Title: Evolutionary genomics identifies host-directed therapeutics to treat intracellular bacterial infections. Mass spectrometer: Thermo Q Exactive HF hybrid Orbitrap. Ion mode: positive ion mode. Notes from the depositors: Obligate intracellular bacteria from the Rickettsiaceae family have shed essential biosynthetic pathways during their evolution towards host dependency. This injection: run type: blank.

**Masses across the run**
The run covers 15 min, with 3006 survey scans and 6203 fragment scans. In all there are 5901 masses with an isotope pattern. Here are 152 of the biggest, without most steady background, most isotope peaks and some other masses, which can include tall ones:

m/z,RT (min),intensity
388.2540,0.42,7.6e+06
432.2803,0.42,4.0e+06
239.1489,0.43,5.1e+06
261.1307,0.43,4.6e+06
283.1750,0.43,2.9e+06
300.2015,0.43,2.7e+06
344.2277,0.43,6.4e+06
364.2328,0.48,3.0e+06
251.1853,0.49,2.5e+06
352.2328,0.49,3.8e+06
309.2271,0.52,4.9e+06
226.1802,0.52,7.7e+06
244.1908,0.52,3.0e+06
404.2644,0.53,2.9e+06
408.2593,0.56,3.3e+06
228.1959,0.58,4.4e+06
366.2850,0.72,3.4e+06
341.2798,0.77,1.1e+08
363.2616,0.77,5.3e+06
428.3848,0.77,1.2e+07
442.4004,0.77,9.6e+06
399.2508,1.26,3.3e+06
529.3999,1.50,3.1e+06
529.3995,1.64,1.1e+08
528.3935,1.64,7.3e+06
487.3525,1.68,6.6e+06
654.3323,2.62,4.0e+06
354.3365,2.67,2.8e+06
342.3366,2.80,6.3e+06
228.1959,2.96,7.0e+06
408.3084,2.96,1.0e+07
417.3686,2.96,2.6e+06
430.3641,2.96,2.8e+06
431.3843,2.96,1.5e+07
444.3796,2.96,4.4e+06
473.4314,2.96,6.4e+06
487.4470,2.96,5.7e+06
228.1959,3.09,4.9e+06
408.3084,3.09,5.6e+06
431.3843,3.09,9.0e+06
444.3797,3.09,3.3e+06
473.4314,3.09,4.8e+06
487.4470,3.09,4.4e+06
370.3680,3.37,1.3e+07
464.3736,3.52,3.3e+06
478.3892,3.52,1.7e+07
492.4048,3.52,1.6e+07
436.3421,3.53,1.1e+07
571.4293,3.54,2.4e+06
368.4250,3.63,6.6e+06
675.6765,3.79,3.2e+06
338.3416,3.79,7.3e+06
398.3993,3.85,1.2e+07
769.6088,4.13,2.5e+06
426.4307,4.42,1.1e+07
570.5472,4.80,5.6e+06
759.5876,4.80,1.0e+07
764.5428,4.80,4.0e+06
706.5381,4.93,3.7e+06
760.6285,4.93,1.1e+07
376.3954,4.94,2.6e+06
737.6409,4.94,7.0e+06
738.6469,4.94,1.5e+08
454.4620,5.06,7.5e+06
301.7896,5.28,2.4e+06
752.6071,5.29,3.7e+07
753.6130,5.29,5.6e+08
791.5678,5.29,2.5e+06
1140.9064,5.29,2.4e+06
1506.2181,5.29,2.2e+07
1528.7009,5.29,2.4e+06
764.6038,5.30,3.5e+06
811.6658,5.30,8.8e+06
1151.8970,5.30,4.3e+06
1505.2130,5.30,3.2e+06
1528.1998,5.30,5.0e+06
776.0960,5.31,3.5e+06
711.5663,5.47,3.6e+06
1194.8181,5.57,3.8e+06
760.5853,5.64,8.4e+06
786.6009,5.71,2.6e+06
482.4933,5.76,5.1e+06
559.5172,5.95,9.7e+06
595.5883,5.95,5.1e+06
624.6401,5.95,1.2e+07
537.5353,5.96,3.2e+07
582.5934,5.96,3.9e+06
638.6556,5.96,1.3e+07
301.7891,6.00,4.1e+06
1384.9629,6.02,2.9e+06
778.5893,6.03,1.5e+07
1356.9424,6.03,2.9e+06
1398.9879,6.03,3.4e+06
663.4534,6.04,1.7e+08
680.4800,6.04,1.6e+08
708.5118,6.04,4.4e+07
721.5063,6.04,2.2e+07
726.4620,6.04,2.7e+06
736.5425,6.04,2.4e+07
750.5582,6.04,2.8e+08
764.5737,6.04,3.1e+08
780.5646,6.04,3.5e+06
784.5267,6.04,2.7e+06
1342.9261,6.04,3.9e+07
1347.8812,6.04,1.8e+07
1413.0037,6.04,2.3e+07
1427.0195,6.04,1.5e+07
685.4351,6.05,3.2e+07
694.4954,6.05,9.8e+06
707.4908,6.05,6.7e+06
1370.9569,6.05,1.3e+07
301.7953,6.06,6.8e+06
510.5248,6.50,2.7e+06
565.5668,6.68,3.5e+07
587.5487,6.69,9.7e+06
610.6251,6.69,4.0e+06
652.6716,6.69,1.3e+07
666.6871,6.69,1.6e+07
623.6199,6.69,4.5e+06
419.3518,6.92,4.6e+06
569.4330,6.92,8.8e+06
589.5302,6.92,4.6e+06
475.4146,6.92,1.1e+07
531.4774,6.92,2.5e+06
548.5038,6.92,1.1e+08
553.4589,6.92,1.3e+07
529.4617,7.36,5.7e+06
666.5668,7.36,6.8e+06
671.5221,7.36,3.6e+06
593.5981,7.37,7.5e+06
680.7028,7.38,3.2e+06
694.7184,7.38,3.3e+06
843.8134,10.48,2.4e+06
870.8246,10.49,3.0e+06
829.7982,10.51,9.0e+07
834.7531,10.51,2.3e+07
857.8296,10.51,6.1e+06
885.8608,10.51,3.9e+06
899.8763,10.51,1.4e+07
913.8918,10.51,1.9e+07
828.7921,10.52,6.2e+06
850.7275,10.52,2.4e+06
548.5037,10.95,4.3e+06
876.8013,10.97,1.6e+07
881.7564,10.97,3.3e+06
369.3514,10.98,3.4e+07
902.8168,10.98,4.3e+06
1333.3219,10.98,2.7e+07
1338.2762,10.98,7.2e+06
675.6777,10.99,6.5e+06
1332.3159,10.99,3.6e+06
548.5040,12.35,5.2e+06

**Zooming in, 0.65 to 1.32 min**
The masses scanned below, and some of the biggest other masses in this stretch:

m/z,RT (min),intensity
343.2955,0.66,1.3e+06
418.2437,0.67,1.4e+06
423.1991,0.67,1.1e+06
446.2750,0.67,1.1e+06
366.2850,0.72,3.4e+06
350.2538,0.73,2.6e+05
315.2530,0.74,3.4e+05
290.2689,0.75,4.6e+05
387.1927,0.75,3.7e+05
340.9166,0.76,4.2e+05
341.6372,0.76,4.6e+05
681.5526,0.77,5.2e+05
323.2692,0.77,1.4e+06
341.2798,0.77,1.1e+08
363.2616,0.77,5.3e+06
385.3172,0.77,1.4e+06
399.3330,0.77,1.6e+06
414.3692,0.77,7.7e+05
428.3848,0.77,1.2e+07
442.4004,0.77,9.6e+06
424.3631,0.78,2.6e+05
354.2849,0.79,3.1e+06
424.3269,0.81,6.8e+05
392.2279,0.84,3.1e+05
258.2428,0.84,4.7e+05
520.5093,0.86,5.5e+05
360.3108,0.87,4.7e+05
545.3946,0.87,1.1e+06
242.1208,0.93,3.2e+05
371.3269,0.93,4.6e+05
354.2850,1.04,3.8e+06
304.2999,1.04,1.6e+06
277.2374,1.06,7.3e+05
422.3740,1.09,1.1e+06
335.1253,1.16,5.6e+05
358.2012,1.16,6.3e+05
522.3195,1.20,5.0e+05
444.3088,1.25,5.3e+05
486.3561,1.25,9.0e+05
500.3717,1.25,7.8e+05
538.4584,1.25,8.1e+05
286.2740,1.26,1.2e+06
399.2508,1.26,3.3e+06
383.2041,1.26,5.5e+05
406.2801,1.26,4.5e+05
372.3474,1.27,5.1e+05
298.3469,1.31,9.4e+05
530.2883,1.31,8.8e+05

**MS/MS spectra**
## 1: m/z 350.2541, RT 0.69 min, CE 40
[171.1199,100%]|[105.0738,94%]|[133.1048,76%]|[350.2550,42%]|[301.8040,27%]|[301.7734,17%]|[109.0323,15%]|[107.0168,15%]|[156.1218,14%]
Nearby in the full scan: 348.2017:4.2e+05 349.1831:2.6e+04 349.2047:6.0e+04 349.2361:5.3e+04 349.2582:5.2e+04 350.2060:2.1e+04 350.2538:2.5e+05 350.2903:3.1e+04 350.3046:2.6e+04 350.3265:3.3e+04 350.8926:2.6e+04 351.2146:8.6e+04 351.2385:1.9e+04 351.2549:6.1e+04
Ion formula C17H36NO6+; adduct and structure open. Another ion of the same compound would help confirm this. Much of the strong signal is not assigned to this ion.

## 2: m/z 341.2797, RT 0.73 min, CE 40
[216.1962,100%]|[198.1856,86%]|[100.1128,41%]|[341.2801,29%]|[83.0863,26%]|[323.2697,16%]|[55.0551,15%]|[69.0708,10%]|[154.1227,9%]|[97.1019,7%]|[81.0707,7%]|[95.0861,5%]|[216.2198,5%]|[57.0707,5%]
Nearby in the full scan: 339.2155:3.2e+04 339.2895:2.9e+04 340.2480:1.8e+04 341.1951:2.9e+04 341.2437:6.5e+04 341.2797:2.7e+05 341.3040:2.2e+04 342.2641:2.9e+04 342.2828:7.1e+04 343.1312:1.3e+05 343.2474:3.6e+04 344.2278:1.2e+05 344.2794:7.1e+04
Ion formula C19H37N2O3+; adduct and structure open. Likely class: Fatty Acyls.
Annotated peaks: 55.0551 = C4H7+; 57.0707 = C4H9+; 69.0708 = C5H9+; 81.0707 = C6H9+; 83.0863 = C6H11+; 95.0861 = C7H11+; 97.1019 = C7H13+; 100.1128 = C6H14N+; 154.1227 = C9H16NO+; 198.1856 = C12H24NO+; 216.1962 = C12H26NO2+; 341.2801 = C19H37N2O3+ (precursor)

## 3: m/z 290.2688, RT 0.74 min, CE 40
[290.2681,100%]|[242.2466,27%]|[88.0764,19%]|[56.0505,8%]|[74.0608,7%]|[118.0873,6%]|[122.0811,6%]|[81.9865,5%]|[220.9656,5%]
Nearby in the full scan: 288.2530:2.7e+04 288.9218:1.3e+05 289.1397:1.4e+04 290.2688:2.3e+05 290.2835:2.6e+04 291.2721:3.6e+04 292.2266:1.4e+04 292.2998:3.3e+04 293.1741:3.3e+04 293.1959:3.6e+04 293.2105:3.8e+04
Small ions: 118.0873 C5H12NO2+, 88.0764 C4H10NO+, 74.0608 C3H8NO+. Formula: undetermined. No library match.

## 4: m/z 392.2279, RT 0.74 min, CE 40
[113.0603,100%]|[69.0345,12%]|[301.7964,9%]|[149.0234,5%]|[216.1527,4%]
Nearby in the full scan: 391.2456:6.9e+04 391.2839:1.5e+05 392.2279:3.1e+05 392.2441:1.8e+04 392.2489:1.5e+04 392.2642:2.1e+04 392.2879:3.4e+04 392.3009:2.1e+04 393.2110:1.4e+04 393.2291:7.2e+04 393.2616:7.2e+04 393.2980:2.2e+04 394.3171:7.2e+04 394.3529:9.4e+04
Tentatively C=C(C)C(=O)OCCOCCOCCOCCOCCOC(=O)C(=C)C or a related isomer (C18H30O8, [M+NH4]+). Likely class: Carboxylic acids and derivatives.
Candidates for C18H30O8 [M+NH4]+, with the chance of each: 30% C=C(C)C(=O)OCCOCCOCCOCCOCCOC(=O)C(=C)C; 70% something else
Annotated peaks: 69.0345 = C4H5O+; 113.0603 = C6H9O2+; 149.0234 = C8H5O3+

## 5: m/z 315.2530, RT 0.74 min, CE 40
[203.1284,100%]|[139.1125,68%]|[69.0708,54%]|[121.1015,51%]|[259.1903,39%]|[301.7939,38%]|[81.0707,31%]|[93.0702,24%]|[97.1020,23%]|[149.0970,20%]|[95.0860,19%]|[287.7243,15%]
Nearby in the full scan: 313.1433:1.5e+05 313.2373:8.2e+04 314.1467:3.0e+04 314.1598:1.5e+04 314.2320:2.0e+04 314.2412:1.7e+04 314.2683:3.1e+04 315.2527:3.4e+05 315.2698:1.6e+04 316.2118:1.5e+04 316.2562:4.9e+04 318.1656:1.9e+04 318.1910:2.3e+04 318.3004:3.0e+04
Likely Dibutyl sebacate, CCCCOC(=O)CCCCCCCCC(=O)OCCCC (C18H34O4, [M+H]+). Likely class: Fatty Acyls.
Candidates for C18H34O4 [M+H]+, with the chance of each: 87% Dibutyl sebacate, CCCCOC(=O)CCCCCCCCC(=O)OCCCC; 13% something else
Annotated peaks: 69.0708 = C5H9+; 81.0707 = C6H9+; 93.0702 = C7H9+; 95.0860 = C7H11+; 97.1020 = C7H13+; 121.1015 = C9H13+; 139.1125 = C9H15O+; 149.0970 = C10H13O+; 203.1284 = C10H19O4+

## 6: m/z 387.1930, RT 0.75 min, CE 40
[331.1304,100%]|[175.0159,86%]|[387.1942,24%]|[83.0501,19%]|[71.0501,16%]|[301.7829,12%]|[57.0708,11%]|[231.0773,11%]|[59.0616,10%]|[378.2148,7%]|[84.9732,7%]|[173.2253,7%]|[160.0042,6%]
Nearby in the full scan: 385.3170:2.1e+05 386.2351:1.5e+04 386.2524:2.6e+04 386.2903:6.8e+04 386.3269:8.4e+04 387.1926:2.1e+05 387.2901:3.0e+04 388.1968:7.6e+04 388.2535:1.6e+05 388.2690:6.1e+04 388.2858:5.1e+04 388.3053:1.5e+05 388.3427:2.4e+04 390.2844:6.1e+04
Tentative composition C21H27N2O5+.
Annotated peaks: 57.0708 = C4H9+; 59.0616 = C2H7N2+; 71.0501 = C4H7O+; 83.0501 = C5H7O+; 231.0773 = C12H11N2O3+; 331.1304 = C17H19N2O5+; 387.1942 = C21H27N2O5+ (precursor)

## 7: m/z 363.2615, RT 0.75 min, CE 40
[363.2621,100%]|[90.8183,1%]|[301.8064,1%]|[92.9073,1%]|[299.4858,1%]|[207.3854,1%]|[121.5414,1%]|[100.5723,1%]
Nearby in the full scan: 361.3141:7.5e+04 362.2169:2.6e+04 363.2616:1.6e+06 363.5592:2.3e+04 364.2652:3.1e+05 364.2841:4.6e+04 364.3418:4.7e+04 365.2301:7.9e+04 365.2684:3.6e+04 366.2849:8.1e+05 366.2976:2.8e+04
Elutes with scan 2, and the two masses fit one molecule, C19H36N2O3, as [M+H]+ there and [M+Na]+ here. The ion is then C19H36N2NaO3+.

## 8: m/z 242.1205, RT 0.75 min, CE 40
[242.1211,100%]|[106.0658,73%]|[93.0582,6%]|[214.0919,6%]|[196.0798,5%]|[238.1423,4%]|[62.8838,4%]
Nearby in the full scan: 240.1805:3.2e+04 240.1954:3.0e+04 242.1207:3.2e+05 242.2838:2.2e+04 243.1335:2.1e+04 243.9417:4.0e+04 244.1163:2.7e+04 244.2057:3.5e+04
Likely formula C12H19NO2S ([M+H]+, ion C12H20NO2S+). A better scan would help confirm this.
Annotated peaks: 106.0658 = C7H8N+; 196.0798 = C10H14NOS+; 214.0919 = C10H16NO2S+; 242.1211 = C12H20NO2S+ (precursor)

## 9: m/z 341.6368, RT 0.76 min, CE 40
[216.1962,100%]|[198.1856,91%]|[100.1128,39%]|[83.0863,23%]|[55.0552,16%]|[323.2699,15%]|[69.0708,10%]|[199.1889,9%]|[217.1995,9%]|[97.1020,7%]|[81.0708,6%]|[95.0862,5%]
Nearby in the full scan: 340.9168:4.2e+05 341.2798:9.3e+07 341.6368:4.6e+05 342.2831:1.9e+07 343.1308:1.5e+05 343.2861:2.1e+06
Small ions: 100.1128 C6H14N+, 97.1020 C7H13+, 83.0863 C6H11+, 81.0708 C6H9+, 69.0708 C5H9+. Formula: undetermined. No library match. The spectrum may be mixed.

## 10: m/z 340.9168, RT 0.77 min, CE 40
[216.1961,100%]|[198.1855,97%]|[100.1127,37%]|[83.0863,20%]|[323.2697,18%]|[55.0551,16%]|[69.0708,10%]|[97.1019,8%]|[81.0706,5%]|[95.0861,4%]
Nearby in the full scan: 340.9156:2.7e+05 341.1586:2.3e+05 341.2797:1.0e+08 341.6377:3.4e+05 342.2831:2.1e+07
Small ions: 100.1127 C6H14N+, 97.1019 C7H13+, 83.0863 C6H11+, 81.0706 C6H9+, 69.0708 C5H9+. Formula: undetermined. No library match. The spectrum may be mixed.

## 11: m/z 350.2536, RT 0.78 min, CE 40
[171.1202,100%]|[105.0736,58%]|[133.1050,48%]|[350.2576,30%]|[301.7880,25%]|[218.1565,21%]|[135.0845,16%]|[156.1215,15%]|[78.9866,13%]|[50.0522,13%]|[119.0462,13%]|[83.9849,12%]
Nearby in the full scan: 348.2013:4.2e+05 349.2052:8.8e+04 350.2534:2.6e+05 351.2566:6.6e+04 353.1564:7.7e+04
Ion formula C17H36NO6+; adduct and structure open. Another ion of the same compound would help confirm this. Much of the strong signal is not assigned to this ion.

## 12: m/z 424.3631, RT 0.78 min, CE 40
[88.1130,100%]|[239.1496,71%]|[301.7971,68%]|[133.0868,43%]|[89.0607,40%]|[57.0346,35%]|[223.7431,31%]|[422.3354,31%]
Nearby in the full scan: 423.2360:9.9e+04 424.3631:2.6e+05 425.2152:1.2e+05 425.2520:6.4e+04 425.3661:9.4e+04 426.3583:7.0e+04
Ion formula C22H50NO6+; adduct and structure open.
Annotated peaks: 57.0346 = C3H5O+; 239.1496 = C10H23O6+

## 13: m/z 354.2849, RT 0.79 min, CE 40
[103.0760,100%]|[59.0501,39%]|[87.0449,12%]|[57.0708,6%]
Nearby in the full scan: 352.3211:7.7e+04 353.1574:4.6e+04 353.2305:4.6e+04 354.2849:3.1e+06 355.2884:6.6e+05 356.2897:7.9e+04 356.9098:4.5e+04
Likely formula C17H36O6 ([M+NH4]+, ion C17H40NO6+).
Candidates for C17H36O6 [M+NH4]+, with the chance of each: 38% CCCCOCCOCCOCOCCOCCOCCCC; 62% something else
Annotated peaks: 57.0708 = C4H9+; 59.0501 = C3H7O+; 87.0449 = C4H7O2+; 103.0760 = C5H11O2+

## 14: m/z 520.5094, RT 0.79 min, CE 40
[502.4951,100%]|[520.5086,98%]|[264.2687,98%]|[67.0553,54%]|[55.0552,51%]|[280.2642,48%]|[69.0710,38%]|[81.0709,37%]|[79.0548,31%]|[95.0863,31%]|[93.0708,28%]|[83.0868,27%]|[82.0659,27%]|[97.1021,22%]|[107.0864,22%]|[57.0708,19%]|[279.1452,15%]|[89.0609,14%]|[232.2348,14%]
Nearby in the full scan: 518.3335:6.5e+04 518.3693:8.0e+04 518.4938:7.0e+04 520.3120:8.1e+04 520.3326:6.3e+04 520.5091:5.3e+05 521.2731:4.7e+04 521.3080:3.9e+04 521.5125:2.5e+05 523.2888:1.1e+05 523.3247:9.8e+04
Cer 18:1;O2/16:0, C34H67NO3, [M+H-H2O]+; ceramide by its class-specific fragments.
Annotated peaks: 55.0552 = C4H7+; 57.0708 = C4H9+; 67.0553 = C5H7+; 69.0710 = C5H9+; 79.0548 = C6H7+; 81.0709 = C6H9+; 82.0659 = C5H8N+; 83.0868 = C6H11+; 93.0708 = C7H9+; 95.0863 = C7H11+; 97.1021 = C7H13+; 107.0864 = C8H11+; 520.5086 = C34H66NO2+ (precursor)

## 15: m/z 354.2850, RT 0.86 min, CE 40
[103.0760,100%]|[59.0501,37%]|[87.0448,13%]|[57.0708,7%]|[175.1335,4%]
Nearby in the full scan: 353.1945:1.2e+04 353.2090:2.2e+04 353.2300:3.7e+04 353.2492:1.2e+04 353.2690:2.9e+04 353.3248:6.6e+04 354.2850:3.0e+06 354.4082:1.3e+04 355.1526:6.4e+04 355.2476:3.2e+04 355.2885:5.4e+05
Likely formula C17H36O6 ([M+NH4]+, ion C17H40NO6+). Likely class: Organooxygen compounds.
Candidates for C17H36O6 [M+NH4]+, with the chance of each: 38% CCCCOCCOCCOCOCCOCCOCCCC; 62% something else
Annotated peaks: 57.0708 = C4H9+; 59.0501 = C3H7O+; 87.0448 = C4H7O2+; 103.0760 = C5H11O2+; 175.1335 = C9H19O3+

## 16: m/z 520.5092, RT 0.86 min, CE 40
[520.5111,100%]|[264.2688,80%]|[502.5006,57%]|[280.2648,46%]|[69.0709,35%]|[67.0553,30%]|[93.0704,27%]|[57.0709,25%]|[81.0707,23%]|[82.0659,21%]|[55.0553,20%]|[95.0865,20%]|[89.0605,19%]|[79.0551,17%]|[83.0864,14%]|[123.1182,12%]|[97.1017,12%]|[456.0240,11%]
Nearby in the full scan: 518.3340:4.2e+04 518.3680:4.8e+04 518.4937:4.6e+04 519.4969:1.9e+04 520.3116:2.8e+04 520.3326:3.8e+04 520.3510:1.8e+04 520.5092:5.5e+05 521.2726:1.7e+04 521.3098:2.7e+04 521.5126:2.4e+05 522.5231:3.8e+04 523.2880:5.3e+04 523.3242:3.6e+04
ceramide; Cer 18:1;O2/16:0; C34H67NO3; [M+H-H2O]+.
Annotated peaks: 55.0553 = C4H7+; 57.0709 = C4H9+; 67.0553 = C5H7+; 69.0709 = C5H9+; 79.0551 = C6H7+; 81.0707 = C6H9+; 82.0659 = C5H8N+; 83.0864 = C6H11+; 93.0704 = C7H9+; 95.0865 = C7H11+; 97.1017 = C7H13+; 123.1182 = C9H15+; 280.2648 = C18H34NO+; 502.5006 = C34H64NO+; 520.5111 = C34H66NO2+ (precursor)

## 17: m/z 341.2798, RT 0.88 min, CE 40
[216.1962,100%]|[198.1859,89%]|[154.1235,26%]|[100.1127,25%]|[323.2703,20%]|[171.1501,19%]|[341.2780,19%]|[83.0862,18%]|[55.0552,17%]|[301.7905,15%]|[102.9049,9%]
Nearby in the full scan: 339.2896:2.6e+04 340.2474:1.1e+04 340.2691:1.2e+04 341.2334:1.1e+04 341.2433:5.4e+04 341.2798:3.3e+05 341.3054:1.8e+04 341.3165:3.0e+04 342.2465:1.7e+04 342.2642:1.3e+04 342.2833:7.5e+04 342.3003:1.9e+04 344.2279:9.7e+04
Likely formula C19H36N2O3 ([M+H]+, ion C19H37N2O3+). Likely class: Fatty Acyls.
Annotated peaks: 55.0552 = C4H7+; 83.0862 = C6H11+; 100.1127 = C6H14N+; 154.1235 = C9H16NO+; 171.1501 = C9H19N2O+; 198.1859 = C12H24NO+; 216.1962 = C12H26NO2+; 341.2780 = C19H37N2O3+ (precursor)

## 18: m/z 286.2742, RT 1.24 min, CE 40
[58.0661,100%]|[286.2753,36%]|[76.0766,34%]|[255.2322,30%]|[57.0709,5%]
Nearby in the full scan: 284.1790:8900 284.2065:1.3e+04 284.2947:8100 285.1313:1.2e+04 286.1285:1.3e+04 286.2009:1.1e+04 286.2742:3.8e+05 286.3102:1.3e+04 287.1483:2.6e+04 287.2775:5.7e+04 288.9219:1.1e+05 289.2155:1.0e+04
Tentatively N-(2-hydroxypropyl)tetradecanamide, CCCCCCCCCCCCCC(=O)NCC(C)O or a related isomer (C17H35NO2, [M+H]+). Likely class: Fatty Acyls.
Annotated peaks: 57.0709 = C4H9+; 58.0661 = C3H8N+; 76.0766 = C3H10NO+; 286.2753 = C17H36NO2+ (precursor)

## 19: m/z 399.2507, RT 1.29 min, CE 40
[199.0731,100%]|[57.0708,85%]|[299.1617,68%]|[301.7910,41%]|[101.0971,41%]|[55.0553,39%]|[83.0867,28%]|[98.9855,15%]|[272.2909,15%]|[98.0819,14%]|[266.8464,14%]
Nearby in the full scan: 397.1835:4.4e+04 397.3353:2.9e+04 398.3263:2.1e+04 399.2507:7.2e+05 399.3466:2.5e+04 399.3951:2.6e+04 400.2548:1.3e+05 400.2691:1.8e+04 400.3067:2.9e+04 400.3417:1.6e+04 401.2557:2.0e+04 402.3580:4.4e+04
Tentative composition C18H40O7P+. A better scan would help confirm this.

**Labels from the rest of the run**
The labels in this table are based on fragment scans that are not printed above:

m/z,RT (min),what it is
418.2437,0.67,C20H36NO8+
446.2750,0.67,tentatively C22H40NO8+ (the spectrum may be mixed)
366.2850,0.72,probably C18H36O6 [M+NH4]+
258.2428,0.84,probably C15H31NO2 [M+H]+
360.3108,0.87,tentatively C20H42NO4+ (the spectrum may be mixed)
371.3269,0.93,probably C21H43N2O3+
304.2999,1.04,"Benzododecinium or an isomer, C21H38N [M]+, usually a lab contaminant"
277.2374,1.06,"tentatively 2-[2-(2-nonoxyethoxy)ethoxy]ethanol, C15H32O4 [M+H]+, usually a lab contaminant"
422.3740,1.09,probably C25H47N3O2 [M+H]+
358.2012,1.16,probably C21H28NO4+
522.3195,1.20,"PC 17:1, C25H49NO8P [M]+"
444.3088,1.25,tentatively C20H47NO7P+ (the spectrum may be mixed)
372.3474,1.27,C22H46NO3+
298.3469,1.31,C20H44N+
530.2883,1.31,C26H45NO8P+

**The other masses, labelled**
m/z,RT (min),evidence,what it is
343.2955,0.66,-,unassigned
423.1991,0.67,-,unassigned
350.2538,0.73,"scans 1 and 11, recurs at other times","probably C17H36NO6+ (the spectrum may be mixed) (perhaps background, or a peak's tail)"
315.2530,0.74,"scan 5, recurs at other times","likely Dibutyl sebacate, C18H34O4 [M+H]+, usually a lab contaminant (perhaps background, or a peak's tail)"
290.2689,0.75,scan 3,unassigned
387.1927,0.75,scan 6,tentatively C21H27N2O5+
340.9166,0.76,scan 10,unassigned
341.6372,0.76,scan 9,unassigned
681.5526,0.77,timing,probably [2M+H]+ of the molecule that gives 341.2798 (C19H36N2O3)
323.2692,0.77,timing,probably [M+H-H2O]+ of the molecule that gives 341.2798 (C19H36N2O3)
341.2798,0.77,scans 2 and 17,probably C19H36N2O3 [M+H]+
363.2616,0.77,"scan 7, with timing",probably [M+Na]+ of the molecule that gives 341.2798 (C19H36N2O3)
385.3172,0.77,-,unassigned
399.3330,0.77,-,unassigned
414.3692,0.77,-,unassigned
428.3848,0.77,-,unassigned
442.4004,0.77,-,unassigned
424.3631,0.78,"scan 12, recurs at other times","C22H50NO6+ (perhaps background, or a peak's tail)"
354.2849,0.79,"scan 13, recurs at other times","probably C17H36O6 [M+NH4]+ (perhaps background, or a peak's tail)"
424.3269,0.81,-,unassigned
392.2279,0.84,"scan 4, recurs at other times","tentatively C=C(C)C(=O)OCCOCCOCCOCCOCCOC(=O)C(=C)C or an isomer, C18H30O8 [M+NH4]+, usually a lab contaminant (perhaps background, or a peak's tail)"
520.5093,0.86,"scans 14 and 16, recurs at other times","Cer 18:1;O2/16:0, C34H67NO3 [M+H-H2O]+ (perhaps background, or a peak's tail)"
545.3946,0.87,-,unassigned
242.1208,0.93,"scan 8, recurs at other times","probably C12H19NO2S [M+H]+ (perhaps background, or a peak's tail)"
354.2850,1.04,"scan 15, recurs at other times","probably C17H36O6 [M+NH4]+ (perhaps background, or a peak's tail)"
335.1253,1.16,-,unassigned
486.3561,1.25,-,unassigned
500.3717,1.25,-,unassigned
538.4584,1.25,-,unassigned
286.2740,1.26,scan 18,"tentatively N-(2-hydroxypropyl)tetradecanamide or an isomer, C17H35NO2 [M+H]+, usually a lab contaminant"
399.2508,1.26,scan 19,tentatively C18H40O7P+
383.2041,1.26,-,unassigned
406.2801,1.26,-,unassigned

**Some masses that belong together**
- At 0.77 min, 4 masses probably come from one molecule, C19H36N2O3: 341.2798 [M+H]+, 363.2616 [M+Na]+, 323.2692 [M+H-H2O]+ and 681.5526 [2M+H]+.